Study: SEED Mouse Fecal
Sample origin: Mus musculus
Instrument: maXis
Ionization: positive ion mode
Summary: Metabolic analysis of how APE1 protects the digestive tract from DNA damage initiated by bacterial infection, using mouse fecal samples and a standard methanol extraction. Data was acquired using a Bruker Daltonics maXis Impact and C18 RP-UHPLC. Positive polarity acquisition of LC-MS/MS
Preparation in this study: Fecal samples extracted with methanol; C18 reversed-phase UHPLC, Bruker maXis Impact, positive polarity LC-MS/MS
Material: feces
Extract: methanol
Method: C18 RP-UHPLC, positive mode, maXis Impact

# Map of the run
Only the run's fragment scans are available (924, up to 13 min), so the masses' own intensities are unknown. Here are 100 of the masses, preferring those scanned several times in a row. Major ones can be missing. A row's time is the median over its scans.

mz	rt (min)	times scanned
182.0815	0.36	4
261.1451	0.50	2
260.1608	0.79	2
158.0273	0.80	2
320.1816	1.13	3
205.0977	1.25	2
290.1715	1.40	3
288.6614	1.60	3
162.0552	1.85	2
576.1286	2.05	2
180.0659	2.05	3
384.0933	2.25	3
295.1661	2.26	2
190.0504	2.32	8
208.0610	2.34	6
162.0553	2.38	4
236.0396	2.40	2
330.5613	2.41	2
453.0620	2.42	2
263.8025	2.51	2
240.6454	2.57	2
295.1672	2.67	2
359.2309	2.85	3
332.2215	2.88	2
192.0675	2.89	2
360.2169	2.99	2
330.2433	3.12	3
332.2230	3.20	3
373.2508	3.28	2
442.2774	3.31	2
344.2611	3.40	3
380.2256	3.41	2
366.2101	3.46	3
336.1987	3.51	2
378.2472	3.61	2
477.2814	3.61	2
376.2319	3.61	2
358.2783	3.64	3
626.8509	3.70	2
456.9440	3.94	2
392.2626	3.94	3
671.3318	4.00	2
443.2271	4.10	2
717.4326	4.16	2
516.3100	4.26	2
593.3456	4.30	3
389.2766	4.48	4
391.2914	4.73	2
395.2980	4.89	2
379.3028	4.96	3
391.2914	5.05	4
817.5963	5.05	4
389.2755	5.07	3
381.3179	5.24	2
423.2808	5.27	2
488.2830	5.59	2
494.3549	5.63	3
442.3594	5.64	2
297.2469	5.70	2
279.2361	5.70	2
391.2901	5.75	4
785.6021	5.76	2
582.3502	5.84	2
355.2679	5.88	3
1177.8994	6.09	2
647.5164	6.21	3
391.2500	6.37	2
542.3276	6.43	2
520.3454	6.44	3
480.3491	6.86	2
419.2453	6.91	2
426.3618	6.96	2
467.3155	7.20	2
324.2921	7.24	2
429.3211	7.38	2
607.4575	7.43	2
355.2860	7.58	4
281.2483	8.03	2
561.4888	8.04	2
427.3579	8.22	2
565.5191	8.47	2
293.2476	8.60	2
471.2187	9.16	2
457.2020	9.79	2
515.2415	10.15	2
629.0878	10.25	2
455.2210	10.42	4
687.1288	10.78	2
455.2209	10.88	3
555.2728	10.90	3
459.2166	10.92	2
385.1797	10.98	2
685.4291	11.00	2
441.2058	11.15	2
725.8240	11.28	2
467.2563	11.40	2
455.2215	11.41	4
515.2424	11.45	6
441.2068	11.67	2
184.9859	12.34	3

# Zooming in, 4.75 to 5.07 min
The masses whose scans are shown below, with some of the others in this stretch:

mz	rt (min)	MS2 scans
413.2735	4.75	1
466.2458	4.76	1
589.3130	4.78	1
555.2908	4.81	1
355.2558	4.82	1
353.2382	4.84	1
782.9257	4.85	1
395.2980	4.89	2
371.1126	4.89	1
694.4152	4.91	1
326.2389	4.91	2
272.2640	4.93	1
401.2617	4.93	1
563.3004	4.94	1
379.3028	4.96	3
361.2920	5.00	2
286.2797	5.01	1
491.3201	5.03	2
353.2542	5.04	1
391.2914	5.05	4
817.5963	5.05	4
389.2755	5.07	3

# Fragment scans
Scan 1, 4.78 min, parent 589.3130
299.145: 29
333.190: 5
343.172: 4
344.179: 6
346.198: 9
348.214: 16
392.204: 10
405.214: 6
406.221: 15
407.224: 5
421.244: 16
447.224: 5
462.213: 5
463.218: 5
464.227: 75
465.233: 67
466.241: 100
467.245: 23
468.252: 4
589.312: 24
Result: C33H41N4O6+; most likely C33H40N4O6 as [M+H]+. No structure assigned. Likely class: Tetrapyrroles and derivatives.
Structure candidates for C33H40N4O6 [M+H]+, most likely first:
  CC=C1C(=CC2=NC(=Cc3[nH]c(CC4NC(=O)C(CC)=C4C)c(C)c3CCC(=O)O)C(CCC(=O)O)=C2C)NC(=O)C1C (in silico) (0.13)
  none of these (0.87)
Annotated peaks:
  299.145 C22H19O+
  343.172 C24H23O2+
  346.198 C15H28N3O6+
  348.214 C15H30N3O6+
  405.214 C20H29N4O5+ (loss of C13H12O)
  447.224 C22H31N4O6+ (loss of C11H10)
  462.213 C31H28NO3+
  463.218 C28H31O6+ (loss of C5H10N4)
  464.227 C31H30NO3+
  465.233 C28H33O6+ (loss of C5H8N4)
  589.312 C33H41N4O6+ (precursor)

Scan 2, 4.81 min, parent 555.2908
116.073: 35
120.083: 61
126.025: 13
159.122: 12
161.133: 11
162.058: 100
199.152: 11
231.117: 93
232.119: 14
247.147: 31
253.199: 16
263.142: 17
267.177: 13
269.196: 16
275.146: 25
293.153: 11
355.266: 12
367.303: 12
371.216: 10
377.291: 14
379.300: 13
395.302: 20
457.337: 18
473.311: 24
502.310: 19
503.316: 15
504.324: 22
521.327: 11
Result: Ion formula probably C29H39N4O7+. This scan alone may not settle the call. Some main peaks are unassigned, so the spectrum may be mixed.

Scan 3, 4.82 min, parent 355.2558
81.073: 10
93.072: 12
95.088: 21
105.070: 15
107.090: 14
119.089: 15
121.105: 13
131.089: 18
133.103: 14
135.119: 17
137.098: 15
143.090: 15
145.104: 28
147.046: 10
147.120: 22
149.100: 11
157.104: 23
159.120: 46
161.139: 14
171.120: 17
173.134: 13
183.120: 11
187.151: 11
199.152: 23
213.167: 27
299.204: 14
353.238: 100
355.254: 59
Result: By mass alone: 135.119 C10H15+, 95.088 C7H11+, 93.072 C7H9+.

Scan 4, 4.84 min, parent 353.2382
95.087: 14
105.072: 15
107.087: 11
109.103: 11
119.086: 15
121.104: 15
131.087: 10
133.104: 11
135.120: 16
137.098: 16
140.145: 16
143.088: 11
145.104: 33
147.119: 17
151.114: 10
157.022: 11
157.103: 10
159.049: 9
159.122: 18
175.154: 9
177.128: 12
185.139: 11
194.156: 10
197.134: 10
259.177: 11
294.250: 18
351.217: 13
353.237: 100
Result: By mass alone: 140.145 C9H18N+, 109.103 C8H13+, 107.087 C8H11+, 95.087 C7H11+.

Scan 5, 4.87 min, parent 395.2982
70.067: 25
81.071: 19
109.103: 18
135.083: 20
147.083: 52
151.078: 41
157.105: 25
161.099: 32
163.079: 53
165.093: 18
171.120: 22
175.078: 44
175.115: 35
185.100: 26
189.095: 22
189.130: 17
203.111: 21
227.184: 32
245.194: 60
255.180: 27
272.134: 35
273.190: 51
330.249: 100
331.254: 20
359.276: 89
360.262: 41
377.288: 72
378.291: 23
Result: Neutral losses: H2O to 377.288, H2O + NH3 to 360.262, 2 H2O to 359.276. By mass alone: 109.103 C8H13+, 81.071 C6H9+.

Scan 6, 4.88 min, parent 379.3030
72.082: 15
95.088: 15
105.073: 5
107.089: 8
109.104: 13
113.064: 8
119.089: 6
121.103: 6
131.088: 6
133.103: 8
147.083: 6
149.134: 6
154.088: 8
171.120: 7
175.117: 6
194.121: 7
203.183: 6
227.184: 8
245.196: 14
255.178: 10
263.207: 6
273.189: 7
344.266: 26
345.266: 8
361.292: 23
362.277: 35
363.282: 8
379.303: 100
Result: Neutral losses: NH3 to 362.277, H2O to 361.292, H2O + NH3 to 344.266. By mass alone: 149.134 C11H17+, 121.103 C9H13+, 109.104 C8H13+, 72.082 C4H10N+.

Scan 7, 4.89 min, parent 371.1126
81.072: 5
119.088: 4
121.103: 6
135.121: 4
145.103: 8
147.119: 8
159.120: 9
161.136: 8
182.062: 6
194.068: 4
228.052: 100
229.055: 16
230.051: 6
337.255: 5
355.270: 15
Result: By mass alone: 121.103 C9H13+, 81.072 C6H9+.

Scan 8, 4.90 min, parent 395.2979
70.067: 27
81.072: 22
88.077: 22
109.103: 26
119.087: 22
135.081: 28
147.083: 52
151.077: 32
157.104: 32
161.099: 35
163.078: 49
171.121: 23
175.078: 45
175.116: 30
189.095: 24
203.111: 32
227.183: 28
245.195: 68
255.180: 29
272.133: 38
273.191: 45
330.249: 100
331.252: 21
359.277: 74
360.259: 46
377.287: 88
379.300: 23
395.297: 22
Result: Neutral losses: H2O to 377.287, H2O + NH3 to 360.259, 2 H2O to 359.277. By mass alone: 109.103 C8H13+, 88.077 C4H10NO+, 81.072 C6H9+, 70.067 C4H8N+. Often a marker: 70.067 (proline immonium); isomers are possible.

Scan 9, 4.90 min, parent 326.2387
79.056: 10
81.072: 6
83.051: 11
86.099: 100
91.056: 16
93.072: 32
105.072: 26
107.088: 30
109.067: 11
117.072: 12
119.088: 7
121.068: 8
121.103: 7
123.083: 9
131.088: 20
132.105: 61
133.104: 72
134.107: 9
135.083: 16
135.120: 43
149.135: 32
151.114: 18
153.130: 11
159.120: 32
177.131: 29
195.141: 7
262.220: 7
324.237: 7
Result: By mass alone: 151.114 C10H15O+, 149.135 C11H17+, 121.103 C9H13+, 109.067 C7H9O+, 107.088 C8H11+, 93.072 C7H9+, 86.099 C5H12N+, 83.051 C5H7O+, 81.072 C6H9+, 79.056 C6H7+. Often a marker: 86.099 (leucine or isoleucine immonium); isomers are possible.

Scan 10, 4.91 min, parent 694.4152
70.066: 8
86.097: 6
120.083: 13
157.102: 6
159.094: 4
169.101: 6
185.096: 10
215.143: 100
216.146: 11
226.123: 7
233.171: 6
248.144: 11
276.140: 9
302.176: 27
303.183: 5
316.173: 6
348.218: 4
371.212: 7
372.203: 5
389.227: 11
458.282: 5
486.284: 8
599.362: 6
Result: By mass alone: 86.097 C5H12N+, 70.066 C4H8N+.

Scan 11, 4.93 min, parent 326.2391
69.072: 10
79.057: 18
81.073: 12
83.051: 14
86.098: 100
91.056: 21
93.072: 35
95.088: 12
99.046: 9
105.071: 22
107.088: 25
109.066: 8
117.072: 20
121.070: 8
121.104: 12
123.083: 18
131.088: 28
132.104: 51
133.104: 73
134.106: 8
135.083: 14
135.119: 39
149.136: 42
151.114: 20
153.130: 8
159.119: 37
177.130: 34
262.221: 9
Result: By mass alone: 135.119 C10H15+, 107.088 C8H11+, 95.088 C7H11+, 93.072 C7H9+, 86.098 C5H12N+. Often a marker: 86.098 (leucine or isoleucine immonium); isomers are possible.

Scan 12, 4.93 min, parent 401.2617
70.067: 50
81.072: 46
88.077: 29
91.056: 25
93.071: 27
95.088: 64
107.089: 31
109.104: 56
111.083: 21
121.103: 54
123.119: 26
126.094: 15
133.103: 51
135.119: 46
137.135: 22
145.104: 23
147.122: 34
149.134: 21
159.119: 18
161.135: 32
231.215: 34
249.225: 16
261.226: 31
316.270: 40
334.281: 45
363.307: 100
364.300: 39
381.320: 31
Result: By mass alone: 149.134 C11H17+, 137.135 C10H17+, 135.119 C10H15+, 126.094 C7H12NO+, 123.119 C9H15+, 121.103 C9H13+, 109.104 C8H13+, 93.071 C7H9+, 88.077 C4H10NO+, 70.067 C4H8N+. Often a marker: 70.067 (proline immonium); isomers are possible.

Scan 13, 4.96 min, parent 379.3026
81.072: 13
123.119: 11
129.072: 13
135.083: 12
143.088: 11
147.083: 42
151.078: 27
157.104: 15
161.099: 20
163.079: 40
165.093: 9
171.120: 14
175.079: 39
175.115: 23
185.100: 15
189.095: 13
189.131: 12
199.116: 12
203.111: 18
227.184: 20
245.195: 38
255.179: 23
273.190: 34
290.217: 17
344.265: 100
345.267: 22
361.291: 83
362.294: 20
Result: Ion formula probably C22H39N2O3+. Some main peaks are unassigned, so the spectrum may be mixed.

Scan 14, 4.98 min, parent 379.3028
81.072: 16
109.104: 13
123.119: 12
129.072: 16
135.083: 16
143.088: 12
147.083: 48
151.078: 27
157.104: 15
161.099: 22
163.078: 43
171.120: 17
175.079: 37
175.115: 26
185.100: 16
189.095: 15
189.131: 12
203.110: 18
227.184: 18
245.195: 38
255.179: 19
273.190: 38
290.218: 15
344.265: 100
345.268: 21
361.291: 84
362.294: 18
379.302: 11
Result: Ion formula probably C22H39N2O3+. Some main peaks are unassigned, so the spectrum may be mixed.

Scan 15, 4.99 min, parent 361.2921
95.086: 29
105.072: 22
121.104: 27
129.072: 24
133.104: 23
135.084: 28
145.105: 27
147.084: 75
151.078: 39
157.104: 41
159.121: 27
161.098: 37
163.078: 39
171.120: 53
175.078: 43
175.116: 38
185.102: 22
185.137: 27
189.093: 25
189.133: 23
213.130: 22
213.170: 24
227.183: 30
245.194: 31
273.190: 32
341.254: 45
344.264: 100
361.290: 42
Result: Neutral losses: NH3 to 344.264. By mass alone: 95.086 C7H11+.

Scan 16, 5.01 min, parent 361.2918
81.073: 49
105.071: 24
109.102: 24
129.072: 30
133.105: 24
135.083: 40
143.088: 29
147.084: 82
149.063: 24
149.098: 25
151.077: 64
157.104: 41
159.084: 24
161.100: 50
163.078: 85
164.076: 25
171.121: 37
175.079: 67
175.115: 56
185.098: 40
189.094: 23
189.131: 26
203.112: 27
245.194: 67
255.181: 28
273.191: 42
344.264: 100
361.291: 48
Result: Ion formula probably C22H37N2O2+. Some main peaks are unassigned, so the spectrum may be mixed.

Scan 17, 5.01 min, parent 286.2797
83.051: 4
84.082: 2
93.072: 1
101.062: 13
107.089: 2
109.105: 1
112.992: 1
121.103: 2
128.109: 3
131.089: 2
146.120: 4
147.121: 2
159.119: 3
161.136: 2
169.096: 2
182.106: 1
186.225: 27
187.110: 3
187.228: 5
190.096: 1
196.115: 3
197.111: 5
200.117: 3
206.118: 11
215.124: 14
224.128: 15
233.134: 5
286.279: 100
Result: By mass alone: 146.120 C7H16NO2+, 128.109 C7H14NO+, 84.082 C5H10N+, 83.051 C5H7O+.

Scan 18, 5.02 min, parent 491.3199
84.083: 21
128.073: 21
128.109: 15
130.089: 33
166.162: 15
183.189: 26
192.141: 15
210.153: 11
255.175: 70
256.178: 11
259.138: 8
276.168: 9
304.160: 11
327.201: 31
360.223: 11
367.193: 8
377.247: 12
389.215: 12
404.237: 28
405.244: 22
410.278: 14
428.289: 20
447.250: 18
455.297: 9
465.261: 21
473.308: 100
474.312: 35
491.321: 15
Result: Ion formula probably C27H43N2O6+. This scan alone may not settle the call.
Annotated peaks:
  84.083 C5H10N+
  128.073 C6H10NO2+
  128.109 C7H14NO+
  192.141 C12H18NO+
  255.175 C18H23O+
  447.250 C24H35N2O6+ (loss of C3H8)
  455.297 C27H39N2O4+ (loss of 2 H2O)
  473.308 C27H41N2O5+ (loss of H2O)

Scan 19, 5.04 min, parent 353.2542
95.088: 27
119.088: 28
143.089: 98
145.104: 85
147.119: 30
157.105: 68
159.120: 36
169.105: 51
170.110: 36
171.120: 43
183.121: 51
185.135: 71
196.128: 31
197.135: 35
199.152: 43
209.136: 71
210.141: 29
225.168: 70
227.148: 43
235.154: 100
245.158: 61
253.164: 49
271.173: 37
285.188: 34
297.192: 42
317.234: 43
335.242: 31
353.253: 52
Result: Ion formula probably C24H33O2+. Some main peaks are unassigned, so the spectrum may be mixed.

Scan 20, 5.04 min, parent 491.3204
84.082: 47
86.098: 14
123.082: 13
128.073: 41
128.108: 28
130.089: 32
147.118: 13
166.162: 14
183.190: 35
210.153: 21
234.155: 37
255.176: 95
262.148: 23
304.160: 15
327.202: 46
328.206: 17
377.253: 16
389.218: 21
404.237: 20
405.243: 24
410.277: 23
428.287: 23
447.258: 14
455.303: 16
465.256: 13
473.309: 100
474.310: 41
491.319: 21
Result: Neutral losses: H2O to 473.309, 2 H2O to 455.303. By mass alone: 86.098 C5H12N+, 84.082 C5H10N+. Often a marker: 84.082 (lysine or pipecolate immonium); isomers are possible.

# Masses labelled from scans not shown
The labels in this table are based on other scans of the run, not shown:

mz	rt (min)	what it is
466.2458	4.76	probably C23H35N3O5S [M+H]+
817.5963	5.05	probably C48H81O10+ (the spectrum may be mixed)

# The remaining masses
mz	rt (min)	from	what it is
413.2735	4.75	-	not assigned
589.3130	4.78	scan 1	probably C33H40N4O6 [M+H]+
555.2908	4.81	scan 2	tentatively C29H39N4O7+ (the spectrum may be mixed)
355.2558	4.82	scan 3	not assigned
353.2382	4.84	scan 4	not assigned
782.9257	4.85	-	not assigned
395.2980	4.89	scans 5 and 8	not assigned
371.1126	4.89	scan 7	not assigned
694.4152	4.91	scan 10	not assigned
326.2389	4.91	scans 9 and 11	not assigned
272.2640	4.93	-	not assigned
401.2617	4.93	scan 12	not assigned
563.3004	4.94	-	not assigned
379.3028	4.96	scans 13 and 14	tentatively C22H39N2O3+ (the spectrum may be mixed)
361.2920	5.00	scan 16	tentatively C22H37N2O2+ (the spectrum may be mixed)
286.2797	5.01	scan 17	not assigned
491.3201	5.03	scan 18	tentatively C27H43N2O6+
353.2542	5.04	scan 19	tentatively C24H33O2+ (the spectrum may be mixed)
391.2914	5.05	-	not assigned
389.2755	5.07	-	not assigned